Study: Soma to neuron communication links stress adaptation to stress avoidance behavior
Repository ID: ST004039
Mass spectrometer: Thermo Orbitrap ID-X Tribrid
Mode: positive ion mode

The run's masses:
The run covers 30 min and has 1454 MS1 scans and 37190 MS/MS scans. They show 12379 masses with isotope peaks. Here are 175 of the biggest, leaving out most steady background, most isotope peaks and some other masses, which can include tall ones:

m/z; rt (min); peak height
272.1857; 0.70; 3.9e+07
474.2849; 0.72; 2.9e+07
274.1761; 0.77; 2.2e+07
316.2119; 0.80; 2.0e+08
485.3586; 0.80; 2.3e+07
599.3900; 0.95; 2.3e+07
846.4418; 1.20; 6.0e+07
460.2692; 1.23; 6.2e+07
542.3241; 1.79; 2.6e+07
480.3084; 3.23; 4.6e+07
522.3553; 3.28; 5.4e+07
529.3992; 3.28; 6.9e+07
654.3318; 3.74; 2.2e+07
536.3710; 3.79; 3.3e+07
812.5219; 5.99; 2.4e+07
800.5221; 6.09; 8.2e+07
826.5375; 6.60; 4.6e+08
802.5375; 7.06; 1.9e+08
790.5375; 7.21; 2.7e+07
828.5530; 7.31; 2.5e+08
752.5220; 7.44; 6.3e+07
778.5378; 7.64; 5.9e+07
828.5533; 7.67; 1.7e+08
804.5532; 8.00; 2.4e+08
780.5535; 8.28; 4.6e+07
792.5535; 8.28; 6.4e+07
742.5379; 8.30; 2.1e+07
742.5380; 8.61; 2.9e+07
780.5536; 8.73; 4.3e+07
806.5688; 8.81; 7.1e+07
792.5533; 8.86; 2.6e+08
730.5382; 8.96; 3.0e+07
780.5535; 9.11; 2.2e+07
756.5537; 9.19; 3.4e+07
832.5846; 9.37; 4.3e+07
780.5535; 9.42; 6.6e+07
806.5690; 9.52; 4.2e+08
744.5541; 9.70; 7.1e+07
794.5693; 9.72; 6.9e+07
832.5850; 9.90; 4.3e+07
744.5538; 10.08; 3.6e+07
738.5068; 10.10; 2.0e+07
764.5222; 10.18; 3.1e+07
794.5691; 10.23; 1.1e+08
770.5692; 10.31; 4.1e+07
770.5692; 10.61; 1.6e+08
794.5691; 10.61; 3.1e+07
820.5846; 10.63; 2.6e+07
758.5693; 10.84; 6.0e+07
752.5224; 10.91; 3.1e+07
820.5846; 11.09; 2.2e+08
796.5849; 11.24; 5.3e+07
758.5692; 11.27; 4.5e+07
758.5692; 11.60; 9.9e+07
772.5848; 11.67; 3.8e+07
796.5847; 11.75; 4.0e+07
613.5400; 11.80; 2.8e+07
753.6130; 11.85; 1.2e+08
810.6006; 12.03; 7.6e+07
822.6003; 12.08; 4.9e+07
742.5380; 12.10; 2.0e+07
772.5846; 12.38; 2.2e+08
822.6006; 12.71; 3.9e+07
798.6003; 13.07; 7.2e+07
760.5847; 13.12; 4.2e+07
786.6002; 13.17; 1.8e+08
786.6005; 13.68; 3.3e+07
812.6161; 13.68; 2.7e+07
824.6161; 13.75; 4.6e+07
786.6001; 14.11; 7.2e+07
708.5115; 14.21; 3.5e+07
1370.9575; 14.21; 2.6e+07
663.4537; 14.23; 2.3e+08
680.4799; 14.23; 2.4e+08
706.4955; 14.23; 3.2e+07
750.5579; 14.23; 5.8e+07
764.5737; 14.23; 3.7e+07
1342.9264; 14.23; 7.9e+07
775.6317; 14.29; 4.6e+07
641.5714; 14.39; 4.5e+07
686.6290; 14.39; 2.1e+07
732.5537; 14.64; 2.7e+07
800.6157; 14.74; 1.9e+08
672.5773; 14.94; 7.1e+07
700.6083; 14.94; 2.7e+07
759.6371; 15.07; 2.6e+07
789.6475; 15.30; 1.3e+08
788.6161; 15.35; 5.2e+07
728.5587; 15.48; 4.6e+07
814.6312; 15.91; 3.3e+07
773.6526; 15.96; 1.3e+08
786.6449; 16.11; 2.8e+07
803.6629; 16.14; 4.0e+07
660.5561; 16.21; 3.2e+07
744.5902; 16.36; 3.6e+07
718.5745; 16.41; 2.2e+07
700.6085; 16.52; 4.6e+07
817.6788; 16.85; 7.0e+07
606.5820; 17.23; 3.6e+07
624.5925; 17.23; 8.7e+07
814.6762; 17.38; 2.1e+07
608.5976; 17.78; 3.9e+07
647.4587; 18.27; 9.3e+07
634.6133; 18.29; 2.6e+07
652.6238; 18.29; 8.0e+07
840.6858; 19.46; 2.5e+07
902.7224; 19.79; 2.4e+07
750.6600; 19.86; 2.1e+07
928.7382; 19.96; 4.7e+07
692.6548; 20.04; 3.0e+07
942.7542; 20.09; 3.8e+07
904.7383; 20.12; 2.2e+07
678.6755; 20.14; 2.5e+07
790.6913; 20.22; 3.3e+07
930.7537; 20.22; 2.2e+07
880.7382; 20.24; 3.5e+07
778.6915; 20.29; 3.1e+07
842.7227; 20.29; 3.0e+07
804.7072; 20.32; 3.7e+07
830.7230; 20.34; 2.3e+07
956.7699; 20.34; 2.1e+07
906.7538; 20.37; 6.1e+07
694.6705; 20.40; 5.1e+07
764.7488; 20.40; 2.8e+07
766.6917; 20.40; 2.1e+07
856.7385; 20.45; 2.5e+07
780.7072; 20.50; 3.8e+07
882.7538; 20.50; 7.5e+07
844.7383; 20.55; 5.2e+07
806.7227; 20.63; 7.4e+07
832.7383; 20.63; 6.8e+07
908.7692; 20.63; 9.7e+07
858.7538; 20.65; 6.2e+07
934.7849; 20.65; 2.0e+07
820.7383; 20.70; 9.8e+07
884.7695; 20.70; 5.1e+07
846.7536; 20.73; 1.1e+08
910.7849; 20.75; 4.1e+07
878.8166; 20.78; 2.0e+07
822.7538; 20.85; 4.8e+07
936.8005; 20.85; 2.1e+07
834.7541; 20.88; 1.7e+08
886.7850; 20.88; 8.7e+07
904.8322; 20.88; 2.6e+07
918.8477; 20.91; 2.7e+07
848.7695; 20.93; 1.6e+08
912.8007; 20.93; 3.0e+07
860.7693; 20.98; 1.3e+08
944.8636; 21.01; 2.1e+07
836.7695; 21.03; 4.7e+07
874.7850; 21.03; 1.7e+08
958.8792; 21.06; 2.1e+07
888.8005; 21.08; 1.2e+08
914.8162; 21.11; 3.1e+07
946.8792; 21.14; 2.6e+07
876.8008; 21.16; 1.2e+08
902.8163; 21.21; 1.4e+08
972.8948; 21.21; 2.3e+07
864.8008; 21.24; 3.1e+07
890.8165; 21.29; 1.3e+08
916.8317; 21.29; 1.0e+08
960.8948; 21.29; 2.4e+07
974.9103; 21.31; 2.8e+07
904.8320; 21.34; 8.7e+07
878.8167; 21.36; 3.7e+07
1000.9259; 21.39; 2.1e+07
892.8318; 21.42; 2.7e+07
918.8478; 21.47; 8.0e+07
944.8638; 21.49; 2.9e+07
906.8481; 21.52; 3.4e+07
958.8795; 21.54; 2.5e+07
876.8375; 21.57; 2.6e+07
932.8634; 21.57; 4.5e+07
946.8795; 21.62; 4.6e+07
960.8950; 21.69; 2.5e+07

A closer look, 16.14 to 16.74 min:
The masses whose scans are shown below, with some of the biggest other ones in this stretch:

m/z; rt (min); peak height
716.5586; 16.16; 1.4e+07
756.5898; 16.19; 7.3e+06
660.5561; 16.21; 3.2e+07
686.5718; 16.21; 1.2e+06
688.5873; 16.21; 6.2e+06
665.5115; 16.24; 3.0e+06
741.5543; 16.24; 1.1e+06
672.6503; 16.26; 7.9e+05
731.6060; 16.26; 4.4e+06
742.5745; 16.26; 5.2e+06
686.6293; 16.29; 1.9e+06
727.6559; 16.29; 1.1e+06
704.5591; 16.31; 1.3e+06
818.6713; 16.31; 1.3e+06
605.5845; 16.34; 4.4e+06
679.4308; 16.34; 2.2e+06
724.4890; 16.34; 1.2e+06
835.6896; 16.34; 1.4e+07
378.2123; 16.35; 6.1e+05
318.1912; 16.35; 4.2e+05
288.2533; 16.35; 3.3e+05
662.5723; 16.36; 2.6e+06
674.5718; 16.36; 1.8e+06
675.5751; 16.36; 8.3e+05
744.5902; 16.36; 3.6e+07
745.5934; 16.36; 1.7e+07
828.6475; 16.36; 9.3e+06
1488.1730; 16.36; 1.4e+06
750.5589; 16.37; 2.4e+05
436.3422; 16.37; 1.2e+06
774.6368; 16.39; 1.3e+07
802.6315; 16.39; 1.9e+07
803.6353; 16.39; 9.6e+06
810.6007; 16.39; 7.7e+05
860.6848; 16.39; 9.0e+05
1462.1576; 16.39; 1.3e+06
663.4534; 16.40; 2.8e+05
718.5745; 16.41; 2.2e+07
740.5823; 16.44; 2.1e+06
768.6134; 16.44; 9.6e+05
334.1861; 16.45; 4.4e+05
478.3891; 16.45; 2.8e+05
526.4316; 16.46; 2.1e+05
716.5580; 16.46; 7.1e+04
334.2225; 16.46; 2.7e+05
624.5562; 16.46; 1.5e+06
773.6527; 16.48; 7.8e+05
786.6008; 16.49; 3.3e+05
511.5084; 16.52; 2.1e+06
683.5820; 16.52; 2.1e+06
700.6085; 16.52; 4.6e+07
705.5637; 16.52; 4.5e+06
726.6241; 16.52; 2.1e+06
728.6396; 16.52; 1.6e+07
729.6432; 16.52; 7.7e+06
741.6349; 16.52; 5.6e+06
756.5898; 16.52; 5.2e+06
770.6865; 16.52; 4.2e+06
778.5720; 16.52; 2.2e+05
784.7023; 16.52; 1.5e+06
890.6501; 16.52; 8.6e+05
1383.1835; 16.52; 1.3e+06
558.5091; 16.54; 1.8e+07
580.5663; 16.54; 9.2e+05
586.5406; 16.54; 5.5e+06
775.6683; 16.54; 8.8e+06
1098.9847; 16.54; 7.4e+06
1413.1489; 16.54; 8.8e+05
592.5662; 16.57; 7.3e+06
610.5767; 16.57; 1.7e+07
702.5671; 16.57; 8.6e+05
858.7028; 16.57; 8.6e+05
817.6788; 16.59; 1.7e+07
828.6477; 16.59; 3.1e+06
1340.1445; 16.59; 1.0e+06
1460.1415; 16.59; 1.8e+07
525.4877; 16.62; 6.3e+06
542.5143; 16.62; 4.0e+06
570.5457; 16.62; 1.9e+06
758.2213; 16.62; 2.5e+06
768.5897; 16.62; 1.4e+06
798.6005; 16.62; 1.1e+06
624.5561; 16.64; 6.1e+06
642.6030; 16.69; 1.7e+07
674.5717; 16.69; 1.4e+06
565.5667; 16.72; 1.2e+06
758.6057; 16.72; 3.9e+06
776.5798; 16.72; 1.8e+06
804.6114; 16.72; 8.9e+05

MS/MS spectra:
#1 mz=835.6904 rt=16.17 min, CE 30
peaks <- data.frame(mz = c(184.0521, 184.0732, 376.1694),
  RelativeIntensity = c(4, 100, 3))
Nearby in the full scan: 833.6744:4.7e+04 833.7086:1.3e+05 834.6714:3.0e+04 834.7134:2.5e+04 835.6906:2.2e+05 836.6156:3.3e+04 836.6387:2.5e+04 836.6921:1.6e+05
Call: Tentative composition C46H96N2O8P+. Confidence 0.72.

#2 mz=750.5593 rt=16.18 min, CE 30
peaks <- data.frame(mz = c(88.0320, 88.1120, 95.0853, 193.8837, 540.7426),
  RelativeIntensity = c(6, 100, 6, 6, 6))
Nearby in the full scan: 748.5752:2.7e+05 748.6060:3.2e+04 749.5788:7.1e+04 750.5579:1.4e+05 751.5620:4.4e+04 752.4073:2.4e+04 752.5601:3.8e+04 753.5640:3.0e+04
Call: Low-mass fragments fit 95.0853 C7H11+, 88.1120 C5H14N+.

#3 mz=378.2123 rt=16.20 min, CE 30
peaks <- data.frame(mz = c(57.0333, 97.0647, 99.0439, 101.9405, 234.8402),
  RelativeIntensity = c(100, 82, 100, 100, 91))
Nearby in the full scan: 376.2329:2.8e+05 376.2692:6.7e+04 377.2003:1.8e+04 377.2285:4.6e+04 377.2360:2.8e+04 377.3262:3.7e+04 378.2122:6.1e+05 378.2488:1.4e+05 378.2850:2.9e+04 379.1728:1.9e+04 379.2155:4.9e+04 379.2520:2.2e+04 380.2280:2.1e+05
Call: C17H32NO8+; most likely C17H28O8 as [M+NH4]+. No structure assigned. A better scan would help confirm this. Confidence 0.86.
Ranked candidates for C17H28O8 [M+NH4]+: C(OCC(COCC1CO1)(COCC1CO1)COCC1CO1)C1CO1, p=0.34; CCC(=O)OCC(COC(=O)CC)(COC(=O)CC)COC(=O)CC, p=0.05; none of these, p=0.61

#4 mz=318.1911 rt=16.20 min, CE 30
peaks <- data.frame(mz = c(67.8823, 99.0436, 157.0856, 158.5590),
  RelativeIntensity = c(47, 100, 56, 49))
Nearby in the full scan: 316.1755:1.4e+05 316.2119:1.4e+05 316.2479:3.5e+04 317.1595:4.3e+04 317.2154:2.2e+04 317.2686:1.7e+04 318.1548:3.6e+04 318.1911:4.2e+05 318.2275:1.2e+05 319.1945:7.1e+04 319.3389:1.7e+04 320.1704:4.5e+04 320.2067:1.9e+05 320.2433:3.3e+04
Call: Tentative composition C15H28NO6+. Confidence 0.64.

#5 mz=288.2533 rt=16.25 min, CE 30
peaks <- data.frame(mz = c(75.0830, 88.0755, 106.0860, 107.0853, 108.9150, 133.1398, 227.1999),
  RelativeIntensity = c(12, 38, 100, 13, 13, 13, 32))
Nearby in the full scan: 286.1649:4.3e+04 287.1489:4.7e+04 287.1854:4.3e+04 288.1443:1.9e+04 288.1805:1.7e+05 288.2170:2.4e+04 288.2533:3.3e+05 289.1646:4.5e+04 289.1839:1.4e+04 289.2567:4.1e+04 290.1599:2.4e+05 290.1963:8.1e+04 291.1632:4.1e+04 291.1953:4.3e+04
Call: Peaks explained: 227.1999 C14H27O2+, 107.0853 C8H11+, 106.0860 C4H12NO2+, 88.0755 C4H10NO+. Lauryl diethanolamide, CCCCCCCCCCCC(=O)N(CCO)CCO or a close isomer (C16H33NO3, [M+H]+). Confidence 0.96. Likely class: Fatty Acyls.
Ranked candidates for C16H33NO3 [M+H]+: Lauryl diethanolamide, CCCCCCCCCCCC(=O)N(CCO)CCO, p=0.15; none of these, p=0.85

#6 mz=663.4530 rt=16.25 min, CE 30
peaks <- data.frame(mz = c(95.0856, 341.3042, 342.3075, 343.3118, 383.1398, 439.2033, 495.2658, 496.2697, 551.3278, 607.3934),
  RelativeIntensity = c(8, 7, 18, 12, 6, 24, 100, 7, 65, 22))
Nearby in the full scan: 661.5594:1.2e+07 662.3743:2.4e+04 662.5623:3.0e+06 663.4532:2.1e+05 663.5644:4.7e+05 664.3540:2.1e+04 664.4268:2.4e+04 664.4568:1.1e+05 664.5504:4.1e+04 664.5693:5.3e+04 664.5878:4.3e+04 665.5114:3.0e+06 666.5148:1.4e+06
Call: Fragments: 551.3278 C34H48O4P+, 495.2658 C30H40O4P+, 439.2033 C26H32O4P+, 95.0856 C7H11+. Likely Tris(2,4-di-tert-butylphenyl)phosphate, CC(C)(C)c1ccc(OP(=O)(Oc2ccc(C(C)(C)C)cc2C(C)(C)C)Oc2ccc(C(C)(C)C)cc2C(C)(C)C)c(C(C)(C)C)c1 (C42H63O4P, [M+H]+). Confidence 0.75. The spectrum may be mixed.
Ranked candidates for C42H63O4P [M+H]+: Tris(2,4-di-tert-butylphenyl)phosphate, CC(C)(C)c1ccc(OP(=O)(Oc2ccc(C(C)(C)C)cc2C(C)(C)C)Oc2ccc(C(C)(C)C)cc2C(C)(C)C)c(C(C)(C)C)c1, p=0.75; tris(3,5-ditert-butylphenyl) phosphate, CC(C)(C)c1cc(OP(=O)(Oc2cc(C(C)(C)C)cc(C(C)(C)C)c2)Oc2cc(C(C)(C)C)cc(C(C)(C)C)c2)cc(C(C)(C)C)c1, p=0.04; none of these, p=0.21

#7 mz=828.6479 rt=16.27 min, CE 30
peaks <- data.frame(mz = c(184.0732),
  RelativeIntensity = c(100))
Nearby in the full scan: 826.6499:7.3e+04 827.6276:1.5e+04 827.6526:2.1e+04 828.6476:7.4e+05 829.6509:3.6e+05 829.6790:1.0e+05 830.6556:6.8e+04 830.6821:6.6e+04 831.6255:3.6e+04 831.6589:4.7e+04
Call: Tentative composition C47H91NO8P+.

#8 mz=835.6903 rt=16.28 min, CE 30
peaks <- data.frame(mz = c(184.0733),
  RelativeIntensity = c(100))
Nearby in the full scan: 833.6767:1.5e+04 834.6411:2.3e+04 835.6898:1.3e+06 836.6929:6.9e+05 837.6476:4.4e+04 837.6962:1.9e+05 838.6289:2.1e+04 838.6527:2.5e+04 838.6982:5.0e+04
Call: Ion formula C46H96N2O8P+; adduct and structure open. Confidence 0.99.

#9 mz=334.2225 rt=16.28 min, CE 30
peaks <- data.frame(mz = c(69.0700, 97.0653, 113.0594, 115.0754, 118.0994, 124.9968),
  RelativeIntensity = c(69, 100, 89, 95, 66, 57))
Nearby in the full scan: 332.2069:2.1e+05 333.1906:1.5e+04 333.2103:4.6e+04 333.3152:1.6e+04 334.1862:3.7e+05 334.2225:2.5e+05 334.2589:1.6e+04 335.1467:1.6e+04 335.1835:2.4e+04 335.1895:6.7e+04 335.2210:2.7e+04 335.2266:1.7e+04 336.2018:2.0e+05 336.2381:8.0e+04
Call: Tentative composition C16H32NO6+. A better scan would help confirm this. Confidence 0.89. The spectrum may be mixed.

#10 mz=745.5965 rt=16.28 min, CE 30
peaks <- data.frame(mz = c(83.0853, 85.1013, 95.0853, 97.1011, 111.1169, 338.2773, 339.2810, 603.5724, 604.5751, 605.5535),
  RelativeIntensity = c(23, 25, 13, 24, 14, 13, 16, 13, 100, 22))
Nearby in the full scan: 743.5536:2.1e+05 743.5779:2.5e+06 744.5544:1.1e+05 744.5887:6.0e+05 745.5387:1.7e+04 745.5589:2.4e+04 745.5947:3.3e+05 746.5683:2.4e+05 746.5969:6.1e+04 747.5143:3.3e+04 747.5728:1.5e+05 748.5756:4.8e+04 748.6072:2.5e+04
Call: Mass differences fit C2H8NO4P to 604.5751. Low-mass fragments fit 111.1169 C8H15+, 97.1011 C7H13+, 95.0853 C7H11+, 85.1013 C6H13+, 83.0853 C6H11+.

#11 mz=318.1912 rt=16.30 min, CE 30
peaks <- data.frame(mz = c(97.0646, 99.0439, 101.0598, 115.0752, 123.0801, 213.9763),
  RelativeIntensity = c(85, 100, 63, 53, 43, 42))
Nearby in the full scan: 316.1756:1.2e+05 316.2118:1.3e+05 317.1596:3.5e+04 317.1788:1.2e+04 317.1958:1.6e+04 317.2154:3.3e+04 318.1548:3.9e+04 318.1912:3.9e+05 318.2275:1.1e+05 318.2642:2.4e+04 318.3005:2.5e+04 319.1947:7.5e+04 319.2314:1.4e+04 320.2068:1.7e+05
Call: Ion formula C15H28NO6+; adduct and structure open. Confidence 0.98.

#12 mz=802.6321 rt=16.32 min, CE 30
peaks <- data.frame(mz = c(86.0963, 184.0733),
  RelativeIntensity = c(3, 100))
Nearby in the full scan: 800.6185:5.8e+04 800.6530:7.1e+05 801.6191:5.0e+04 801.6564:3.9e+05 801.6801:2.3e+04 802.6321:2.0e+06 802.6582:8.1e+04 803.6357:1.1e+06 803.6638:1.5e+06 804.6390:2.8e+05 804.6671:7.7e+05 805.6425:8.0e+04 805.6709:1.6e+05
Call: Lipid PC 37:1 (C45H88NO8P, [M+H]+); chains and positions are not fixed. Confidence 1.00.

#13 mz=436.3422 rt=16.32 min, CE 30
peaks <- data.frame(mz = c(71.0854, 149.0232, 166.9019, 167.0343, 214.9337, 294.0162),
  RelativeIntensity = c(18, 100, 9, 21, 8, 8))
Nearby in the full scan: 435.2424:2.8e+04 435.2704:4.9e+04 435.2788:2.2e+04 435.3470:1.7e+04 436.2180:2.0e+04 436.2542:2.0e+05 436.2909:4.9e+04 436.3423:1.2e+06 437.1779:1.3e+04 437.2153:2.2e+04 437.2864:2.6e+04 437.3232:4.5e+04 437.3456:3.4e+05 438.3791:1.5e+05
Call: C26H46NO4+; most likely C26H42O4 as [M+NH4]+. No structure assigned. Confidence 0.92.
Ranked candidates for C26H42O4 [M+NH4]+: Dinonyl phthalate, CCCCCCCCCOC(=O)c1ccccc1C(=O)OCCCCCCCCC, p=0.11; Octyl decyl phthalate, CCCCCCCCCCOC(=O)c1ccccc1C(=O)OCCCCCCCC, p=0.05; 1-O-heptyl 2-O-undecyl benzene-1,2-dicarboxylate, CCCCCCCCCCCOC(=O)c1ccccc1C(=O)OCCCCCCC, p=0.04; bis(2-ethylheptyl) benzene-1,2-dicarboxylate, CCCCCC(CC)COC(=O)c1ccccc1C(=O)OCC(CC)CCCCC, p=0.03; none of these, p=0.77

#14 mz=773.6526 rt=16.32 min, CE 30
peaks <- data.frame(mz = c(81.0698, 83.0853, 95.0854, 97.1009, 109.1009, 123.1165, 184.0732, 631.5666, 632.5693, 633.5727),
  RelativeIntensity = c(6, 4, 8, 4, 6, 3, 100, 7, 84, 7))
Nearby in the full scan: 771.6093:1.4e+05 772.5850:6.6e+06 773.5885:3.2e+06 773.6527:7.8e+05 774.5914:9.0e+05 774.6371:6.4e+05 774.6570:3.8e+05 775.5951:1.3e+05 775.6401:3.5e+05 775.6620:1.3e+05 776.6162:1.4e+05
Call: Lipid SM 39:1;O2 (C44H89N2O6P, [M+H]+); chains and positions are not fixed. Confidence 0.94.

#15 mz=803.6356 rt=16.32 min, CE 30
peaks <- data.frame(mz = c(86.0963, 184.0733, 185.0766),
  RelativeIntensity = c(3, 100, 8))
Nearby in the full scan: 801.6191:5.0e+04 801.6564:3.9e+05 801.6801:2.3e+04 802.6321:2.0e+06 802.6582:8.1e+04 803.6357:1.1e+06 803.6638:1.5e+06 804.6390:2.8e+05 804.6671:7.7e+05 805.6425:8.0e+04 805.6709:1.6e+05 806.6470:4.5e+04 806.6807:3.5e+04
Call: Probably PC 37:1, C45H88NO8P, as [M+H]+. What was isolated is the M+1 isotope of that ion. Confidence 0.78. The spectrum may be mixed.

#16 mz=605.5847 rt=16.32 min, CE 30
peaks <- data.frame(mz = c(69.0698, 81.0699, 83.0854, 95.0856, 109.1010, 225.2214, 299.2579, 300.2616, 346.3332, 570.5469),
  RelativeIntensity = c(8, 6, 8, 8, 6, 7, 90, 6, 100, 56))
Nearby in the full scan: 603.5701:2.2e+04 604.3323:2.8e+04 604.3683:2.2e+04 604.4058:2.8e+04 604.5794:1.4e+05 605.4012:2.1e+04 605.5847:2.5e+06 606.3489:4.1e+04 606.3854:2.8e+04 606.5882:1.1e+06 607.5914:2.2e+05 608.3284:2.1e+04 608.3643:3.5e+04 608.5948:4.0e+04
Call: Mass differences fit H2O + NH3 to 570.5469. Low-mass fragments fit 109.1010 C8H13+, 95.0856 C7H11+, 83.0854 C6H11+, 81.0699 C6H9+, 69.0698 C5H9+.

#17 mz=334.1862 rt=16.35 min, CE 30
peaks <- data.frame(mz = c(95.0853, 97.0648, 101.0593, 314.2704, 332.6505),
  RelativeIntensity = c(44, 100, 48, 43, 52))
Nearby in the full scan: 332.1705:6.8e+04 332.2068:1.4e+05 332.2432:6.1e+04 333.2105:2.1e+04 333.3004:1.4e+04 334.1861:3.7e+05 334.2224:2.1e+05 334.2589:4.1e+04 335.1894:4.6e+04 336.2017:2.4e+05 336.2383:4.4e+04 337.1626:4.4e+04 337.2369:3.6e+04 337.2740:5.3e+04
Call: Tentative composition C15H28NO7+. A better scan would help confirm this. Confidence 0.83.

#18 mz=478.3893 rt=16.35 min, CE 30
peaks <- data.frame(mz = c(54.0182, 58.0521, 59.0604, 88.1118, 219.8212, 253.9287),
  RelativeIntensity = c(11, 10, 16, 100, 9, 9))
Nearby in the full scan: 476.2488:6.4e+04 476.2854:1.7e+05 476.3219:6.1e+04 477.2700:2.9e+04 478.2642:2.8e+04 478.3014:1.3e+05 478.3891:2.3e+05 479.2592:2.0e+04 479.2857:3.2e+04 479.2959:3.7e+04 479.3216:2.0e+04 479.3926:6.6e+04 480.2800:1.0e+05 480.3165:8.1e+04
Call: Tentative composition C29H52NO4+. A better scan would help confirm this. Confidence 0.90.

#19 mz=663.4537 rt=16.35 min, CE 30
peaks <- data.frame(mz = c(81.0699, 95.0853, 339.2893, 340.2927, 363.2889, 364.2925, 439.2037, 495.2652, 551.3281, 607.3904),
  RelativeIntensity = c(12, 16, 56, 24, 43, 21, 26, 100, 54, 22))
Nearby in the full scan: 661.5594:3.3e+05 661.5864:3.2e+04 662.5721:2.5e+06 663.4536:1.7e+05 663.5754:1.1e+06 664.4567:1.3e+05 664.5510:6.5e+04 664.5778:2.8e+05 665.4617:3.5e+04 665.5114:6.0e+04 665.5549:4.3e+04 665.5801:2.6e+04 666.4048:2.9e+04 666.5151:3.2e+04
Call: C42H64O4P+; most likely C42H63O4P as [M+H]+. No structure assigned. Confidence 0.98.
Ranked candidates for C42H63O4P [M+H]+: Tris(2,4-di-tert-butylphenyl)phosphate, CC(C)(C)c1ccc(OP(=O)(Oc2ccc(C(C)(C)C)cc2C(C)(C)C)Oc2ccc(C(C)(C)C)cc2C(C)(C)C)c(C(C)(C)C)c1, p=0.28; tris(3,5-ditert-butylphenyl) phosphate, CC(C)(C)c1cc(OP(=O)(Oc2cc(C(C)(C)C)cc(C(C)(C)C)c2)Oc2cc(C(C)(C)C)cc(C(C)(C)C)c2)cc(C(C)(C)C)c1, p=0.04; tris(2,5-ditert-butylphenyl) phosphate, CC(C)(C)c1ccc(C(C)(C)C)c(OP(=O)(Oc2cc(C(C)(C)C)ccc2C(C)(C)C)Oc2cc(C(C)(C)C)ccc2C(C)(C)C)c1, p=0.03; none of these, p=0.65

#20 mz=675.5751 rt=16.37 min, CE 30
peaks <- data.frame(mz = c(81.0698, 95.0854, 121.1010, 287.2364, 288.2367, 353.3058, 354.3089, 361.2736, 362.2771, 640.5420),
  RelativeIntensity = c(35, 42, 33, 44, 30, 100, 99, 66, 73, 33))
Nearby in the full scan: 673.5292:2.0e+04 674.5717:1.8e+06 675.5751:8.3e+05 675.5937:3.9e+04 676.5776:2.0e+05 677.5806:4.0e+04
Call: Tentative composition C42H76NO5+. What was isolated is the M+1 isotope of that ion. Confidence 0.74.

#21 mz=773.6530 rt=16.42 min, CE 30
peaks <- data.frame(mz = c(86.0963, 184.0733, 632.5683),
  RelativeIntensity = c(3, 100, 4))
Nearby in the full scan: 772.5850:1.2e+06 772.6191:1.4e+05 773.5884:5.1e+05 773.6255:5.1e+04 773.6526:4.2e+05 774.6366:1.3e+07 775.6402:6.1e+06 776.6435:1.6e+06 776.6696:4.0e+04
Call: Lipid SM 39:1;O2 (C44H89N2O6P, [M+H]+); chains and positions are not fixed. Confidence 0.97.

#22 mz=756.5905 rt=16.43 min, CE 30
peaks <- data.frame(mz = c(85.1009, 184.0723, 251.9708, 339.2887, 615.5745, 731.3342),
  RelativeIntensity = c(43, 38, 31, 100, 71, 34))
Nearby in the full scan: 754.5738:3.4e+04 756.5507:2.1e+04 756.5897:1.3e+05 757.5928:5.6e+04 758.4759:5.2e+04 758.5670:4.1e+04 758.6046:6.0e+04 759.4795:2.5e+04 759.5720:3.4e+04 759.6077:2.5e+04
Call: Ion formula C43H83NO7P+; adduct and structure open. Confidence 0.98. Likely class: Glycerophospholipids.

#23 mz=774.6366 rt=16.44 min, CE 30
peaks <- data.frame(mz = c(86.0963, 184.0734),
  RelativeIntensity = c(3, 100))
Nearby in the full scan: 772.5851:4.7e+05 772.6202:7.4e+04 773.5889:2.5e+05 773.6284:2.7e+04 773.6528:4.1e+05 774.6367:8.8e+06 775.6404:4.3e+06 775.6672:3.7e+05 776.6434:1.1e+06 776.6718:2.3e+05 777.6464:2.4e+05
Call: Lipid PC O-36:1 (C44H88NO7P, [M+H]+); chains and positions are not fixed. Confidence 0.99.

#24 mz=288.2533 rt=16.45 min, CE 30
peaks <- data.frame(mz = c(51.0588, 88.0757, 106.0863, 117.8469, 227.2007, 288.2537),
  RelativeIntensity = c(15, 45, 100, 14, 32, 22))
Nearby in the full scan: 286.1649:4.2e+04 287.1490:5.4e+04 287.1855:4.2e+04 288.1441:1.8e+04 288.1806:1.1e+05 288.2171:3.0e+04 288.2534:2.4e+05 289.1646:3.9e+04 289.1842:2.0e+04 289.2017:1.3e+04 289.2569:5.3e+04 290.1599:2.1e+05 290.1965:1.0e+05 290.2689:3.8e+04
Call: Lauryl diethanolamide, CCCCCCCCCCCC(=O)N(CCO)CCO or a close isomer (C16H33NO3, [M+H]+). Confidence 0.98.
Ranked candidates for C16H33NO3 [M+H]+: Lauryl diethanolamide, CCCCCCCCCCCC(=O)N(CCO)CCO, p=0.16; none of these, p=0.84

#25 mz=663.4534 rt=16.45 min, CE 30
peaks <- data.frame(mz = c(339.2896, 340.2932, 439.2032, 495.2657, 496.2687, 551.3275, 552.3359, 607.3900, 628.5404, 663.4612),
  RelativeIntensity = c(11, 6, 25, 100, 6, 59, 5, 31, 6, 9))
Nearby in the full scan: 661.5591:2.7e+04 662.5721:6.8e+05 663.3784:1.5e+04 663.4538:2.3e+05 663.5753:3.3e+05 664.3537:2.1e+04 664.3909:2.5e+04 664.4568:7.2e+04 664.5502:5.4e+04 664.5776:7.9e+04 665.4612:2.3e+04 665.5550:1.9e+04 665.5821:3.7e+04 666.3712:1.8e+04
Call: [M+H]+ of Tris(2,4-di-tert-butylphenyl)phosphate (C42H63O4P); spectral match. CC(C)(C)c1ccc(OP(=O)(Oc2ccc(C(C)(C)C)cc2C(C)(C)C)Oc2ccc(C(C)(C)C)cc2C(C)(C)C)c(C(C)(C)C)c1

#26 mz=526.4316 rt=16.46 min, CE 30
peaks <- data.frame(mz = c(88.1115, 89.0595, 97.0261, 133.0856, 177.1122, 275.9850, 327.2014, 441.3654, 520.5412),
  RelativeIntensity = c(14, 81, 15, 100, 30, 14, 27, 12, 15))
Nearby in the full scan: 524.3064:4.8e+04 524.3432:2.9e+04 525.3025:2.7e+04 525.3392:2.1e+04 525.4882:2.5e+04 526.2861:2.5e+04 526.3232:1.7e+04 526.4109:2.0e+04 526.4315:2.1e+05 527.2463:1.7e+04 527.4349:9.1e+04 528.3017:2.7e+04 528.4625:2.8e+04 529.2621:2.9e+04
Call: C27H60NO8+; most likely C27H56O8 as [M+NH4]+. No structure assigned. Confidence 0.95.
Ranked candidates for C27H56O8 [M+NH4]+: CCCCCCCCCCCCCOCCOCCOCCOCCOCCOCCOCCO, p=0.19; CCCCCCCCCCCC(C)OCCOCCOCCOCCOCCOCCOCCO (in silico), p=0.10; none of these, p=0.71

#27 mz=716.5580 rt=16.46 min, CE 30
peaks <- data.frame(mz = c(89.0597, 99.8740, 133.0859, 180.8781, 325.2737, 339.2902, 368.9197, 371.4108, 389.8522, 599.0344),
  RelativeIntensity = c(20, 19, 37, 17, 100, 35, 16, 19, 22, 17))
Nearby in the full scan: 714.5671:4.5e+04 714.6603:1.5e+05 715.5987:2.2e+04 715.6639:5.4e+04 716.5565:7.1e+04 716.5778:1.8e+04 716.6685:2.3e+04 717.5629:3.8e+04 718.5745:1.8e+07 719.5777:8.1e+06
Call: Ion formula C40H79NO7P+; adduct and structure open. Confidence 0.95.

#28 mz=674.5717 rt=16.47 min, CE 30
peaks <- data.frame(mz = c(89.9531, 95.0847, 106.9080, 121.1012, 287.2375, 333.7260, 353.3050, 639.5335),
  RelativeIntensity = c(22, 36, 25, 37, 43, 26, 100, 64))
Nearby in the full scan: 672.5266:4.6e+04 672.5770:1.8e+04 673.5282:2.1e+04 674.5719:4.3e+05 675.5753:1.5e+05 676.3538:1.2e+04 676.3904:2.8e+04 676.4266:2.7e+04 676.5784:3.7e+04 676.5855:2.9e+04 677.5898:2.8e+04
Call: Assigned ions: 639.5335 C42H71O4+, 353.3050 C22H41O3+, 121.1012 C9H13+, 95.0847 C7H11+. C42H76NO5+; most likely C42H72O5 as [M+NH4]+. No structure assigned. Confidence 0.95.

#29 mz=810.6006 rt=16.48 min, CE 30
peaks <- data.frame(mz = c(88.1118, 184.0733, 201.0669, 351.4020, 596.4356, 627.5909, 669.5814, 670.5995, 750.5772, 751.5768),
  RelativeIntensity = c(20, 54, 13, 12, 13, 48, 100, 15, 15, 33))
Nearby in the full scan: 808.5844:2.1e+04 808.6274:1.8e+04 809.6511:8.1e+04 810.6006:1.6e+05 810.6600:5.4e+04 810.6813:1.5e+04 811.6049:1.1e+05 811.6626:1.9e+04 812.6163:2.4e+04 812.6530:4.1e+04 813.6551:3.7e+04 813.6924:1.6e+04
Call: Ion formula C46H85NO8P+; adduct and structure open. Confidence 0.94.

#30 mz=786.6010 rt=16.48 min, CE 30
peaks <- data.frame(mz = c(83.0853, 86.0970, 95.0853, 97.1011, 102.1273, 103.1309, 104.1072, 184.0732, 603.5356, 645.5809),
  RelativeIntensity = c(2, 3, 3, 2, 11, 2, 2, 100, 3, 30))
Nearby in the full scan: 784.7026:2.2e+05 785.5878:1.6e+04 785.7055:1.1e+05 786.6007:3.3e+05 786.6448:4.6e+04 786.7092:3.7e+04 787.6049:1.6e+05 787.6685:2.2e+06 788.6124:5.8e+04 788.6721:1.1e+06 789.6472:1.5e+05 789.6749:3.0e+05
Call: Assigned product ions: 645.5809 C42H77O4+, 184.0732 C5H15NO4P+, 102.1273 C6H16N+. Ion formula C44H85NO8P+; adduct and structure open. Confidence 1.00.

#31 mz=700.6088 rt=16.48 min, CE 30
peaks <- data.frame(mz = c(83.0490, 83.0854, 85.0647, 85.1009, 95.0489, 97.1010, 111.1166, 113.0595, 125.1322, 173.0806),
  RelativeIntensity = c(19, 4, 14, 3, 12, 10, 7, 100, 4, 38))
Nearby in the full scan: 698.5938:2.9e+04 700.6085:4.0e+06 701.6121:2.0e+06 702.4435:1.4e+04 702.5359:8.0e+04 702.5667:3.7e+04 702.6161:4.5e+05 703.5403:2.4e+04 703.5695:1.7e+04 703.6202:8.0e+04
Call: Ion formula C41H82NO7+; adduct and structure open. Confidence 0.95.

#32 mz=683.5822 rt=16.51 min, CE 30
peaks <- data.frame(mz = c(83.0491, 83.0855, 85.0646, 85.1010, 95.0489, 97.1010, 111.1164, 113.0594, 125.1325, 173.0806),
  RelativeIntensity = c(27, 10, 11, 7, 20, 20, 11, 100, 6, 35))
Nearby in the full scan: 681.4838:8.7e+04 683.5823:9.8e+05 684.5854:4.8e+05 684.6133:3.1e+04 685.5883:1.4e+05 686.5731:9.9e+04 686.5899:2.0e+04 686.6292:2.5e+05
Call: Appears at about the same time as scan 31, and the two masses fit one molecule, C41H78O7, as [M+NH4]+ there and [M+H]+ here. That would make the ion C41H79O7+.

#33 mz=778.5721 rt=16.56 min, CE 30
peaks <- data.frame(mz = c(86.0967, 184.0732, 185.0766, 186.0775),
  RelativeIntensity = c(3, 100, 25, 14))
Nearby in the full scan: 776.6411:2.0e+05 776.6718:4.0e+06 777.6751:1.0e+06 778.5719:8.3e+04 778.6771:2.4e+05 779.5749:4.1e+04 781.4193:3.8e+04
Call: Ion formula C43H82NNaO7P+; adduct and structure open. This ion alone may not settle the call. Confidence 0.98.

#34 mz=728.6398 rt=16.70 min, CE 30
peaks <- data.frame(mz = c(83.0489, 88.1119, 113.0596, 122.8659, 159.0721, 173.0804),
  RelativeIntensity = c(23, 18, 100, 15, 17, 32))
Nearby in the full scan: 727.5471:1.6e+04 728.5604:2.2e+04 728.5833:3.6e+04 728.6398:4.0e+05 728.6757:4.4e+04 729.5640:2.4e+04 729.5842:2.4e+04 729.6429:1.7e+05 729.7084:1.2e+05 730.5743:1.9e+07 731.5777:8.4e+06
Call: Tentative composition C43H86NO7+. Confidence 0.57.

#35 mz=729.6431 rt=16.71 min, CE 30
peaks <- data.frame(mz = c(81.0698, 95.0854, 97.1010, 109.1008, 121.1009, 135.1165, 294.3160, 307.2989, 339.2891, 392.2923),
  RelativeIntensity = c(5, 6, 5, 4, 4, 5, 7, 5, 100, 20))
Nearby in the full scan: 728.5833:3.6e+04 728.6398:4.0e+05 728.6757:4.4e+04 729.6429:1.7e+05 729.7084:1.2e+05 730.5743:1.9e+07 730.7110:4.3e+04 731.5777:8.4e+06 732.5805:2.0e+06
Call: Tentative composition C43H86NO7+. What was isolated is the M+1 isotope of that ion. Confidence 0.79.

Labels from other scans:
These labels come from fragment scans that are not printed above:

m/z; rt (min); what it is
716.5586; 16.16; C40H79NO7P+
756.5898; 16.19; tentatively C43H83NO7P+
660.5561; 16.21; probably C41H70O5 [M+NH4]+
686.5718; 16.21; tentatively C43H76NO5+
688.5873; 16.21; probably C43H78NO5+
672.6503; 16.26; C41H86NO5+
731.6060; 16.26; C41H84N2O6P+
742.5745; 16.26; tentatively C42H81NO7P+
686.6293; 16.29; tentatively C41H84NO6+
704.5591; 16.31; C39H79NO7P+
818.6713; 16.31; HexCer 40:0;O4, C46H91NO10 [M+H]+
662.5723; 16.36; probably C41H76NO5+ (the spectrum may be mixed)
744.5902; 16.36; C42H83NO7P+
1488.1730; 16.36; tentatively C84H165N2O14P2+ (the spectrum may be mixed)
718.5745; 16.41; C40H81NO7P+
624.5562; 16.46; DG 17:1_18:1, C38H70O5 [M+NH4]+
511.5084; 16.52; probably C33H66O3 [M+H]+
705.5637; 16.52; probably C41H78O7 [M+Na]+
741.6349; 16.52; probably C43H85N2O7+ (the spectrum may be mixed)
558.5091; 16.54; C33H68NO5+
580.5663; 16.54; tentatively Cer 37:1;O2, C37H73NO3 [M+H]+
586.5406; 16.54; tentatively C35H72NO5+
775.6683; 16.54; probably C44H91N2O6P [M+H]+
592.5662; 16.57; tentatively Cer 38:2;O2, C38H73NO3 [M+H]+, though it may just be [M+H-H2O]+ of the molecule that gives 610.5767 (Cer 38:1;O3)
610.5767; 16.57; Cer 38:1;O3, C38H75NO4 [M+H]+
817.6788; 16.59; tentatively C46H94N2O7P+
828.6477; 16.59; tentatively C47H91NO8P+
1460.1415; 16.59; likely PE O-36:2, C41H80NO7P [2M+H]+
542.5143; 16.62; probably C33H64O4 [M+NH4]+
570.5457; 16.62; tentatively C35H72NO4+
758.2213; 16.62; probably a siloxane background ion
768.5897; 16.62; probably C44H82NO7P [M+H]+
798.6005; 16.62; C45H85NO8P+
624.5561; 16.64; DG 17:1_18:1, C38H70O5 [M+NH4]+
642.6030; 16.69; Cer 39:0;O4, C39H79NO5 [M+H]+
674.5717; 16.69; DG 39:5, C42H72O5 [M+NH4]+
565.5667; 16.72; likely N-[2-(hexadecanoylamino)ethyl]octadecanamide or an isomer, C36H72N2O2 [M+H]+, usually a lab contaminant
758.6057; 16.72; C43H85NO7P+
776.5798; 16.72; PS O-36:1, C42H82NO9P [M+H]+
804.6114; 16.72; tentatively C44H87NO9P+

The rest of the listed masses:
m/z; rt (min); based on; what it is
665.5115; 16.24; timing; probably [M+Na]+ of the molecule that gives 660.5561 (C41H70O5)
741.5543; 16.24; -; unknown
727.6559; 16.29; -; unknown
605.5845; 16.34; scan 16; unknown
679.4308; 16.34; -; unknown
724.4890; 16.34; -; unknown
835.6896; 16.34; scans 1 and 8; tentatively C46H96N2O8P+
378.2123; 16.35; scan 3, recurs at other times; probably C17H28O8 [M+NH4]+ (perhaps background, or a peak's tail)
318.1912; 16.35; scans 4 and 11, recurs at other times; tentatively C15H28NO6+ (perhaps background, or a peak's tail)
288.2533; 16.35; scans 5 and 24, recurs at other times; Lauryl diethanolamide or an isomer, C16H33NO3 [M+H]+, usually a lab contaminant (perhaps background, or a peak's tail)
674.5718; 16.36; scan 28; probably C42H72O5 [M+NH4]+
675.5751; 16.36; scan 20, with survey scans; probably an isotope peak of 674.5718
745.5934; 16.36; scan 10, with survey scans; probably an isotope peak of 744.5902
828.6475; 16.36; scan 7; tentatively C47H91NO8P+
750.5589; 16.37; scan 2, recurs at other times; unknown (perhaps background, or a peak's tail)
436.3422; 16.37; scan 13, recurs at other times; probably C26H42O4 [M+NH4]+ (perhaps background, or a peak's tail)
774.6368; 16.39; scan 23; PC O-36:1, C44H88NO7P [M+H]+
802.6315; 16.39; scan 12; PC 37:1, C45H88NO8P [M+H]+
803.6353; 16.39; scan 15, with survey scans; probably an isotope peak of 802.6315
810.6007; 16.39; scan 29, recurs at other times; C46H85NO8P+ (perhaps background, or a peak's tail)
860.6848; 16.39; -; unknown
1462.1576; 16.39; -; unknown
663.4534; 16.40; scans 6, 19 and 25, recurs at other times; likely Tris(2,4-di-tert-butylphenyl)phosphate, C42H63O4P [M+H]+ (the spectrum may be mixed), usually a lab contaminant (perhaps background, or a peak's tail)
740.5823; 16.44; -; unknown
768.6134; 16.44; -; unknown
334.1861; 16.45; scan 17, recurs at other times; tentatively C15H28NO7+ (perhaps background, or a peak's tail)
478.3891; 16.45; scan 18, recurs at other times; tentatively C29H52NO4+ (perhaps background, or a peak's tail)
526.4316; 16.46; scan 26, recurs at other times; probably C27H56O8 [M+NH4]+ (perhaps background, or a peak's tail)
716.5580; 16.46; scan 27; C40H79NO7P+
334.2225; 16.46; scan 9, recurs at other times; tentatively C16H32NO6+ (the spectrum may be mixed) (perhaps background, or a peak's tail)
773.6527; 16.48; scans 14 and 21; SM 39:1;O2, C44H89N2O6P [M+H]+
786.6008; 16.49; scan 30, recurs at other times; C44H85NO8P+ (perhaps background, or a peak's tail)
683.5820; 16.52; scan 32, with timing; probably [M+H]+ of the molecule that gives 705.5637 (C41H78O7)
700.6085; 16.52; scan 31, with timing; probably [M+NH4]+ of the molecule that gives 705.5637 (C41H78O7)
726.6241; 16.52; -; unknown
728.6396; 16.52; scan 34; tentatively C43H86NO7+
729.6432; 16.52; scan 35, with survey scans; probably an isotope peak of 728.6396
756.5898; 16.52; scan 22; C43H83NO7P+
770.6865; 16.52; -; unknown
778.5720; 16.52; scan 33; probably C43H82NNaO7P+
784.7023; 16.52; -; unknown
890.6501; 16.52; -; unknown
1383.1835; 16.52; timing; probably [2M+NH4]+ of the molecule that gives 705.5637 (C41H78O7)
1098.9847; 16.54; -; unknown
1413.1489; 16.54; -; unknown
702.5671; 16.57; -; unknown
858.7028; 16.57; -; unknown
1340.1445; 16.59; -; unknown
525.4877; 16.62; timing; probably [M+H]+ of the molecule that gives 542.5143 (C33H64O4)

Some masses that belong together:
- At 16.21 min, 2 masses probably come from one molecule, C41H70O5: 660.5561 [M+NH4]+ and 665.5115 [M+Na]+.
- At 16.52 min, 4 masses probably come from one molecule, C41H78O7: 705.5637 [M+Na]+, 683.5820 [M+H]+, 700.6085 [M+NH4]+ and 1383.1835 [2M+NH4]+.
- At 16.62 min, 2 masses probably come from one molecule, C33H64O4: 542.5143 [M+NH4]+ and 525.4877 [M+H]+.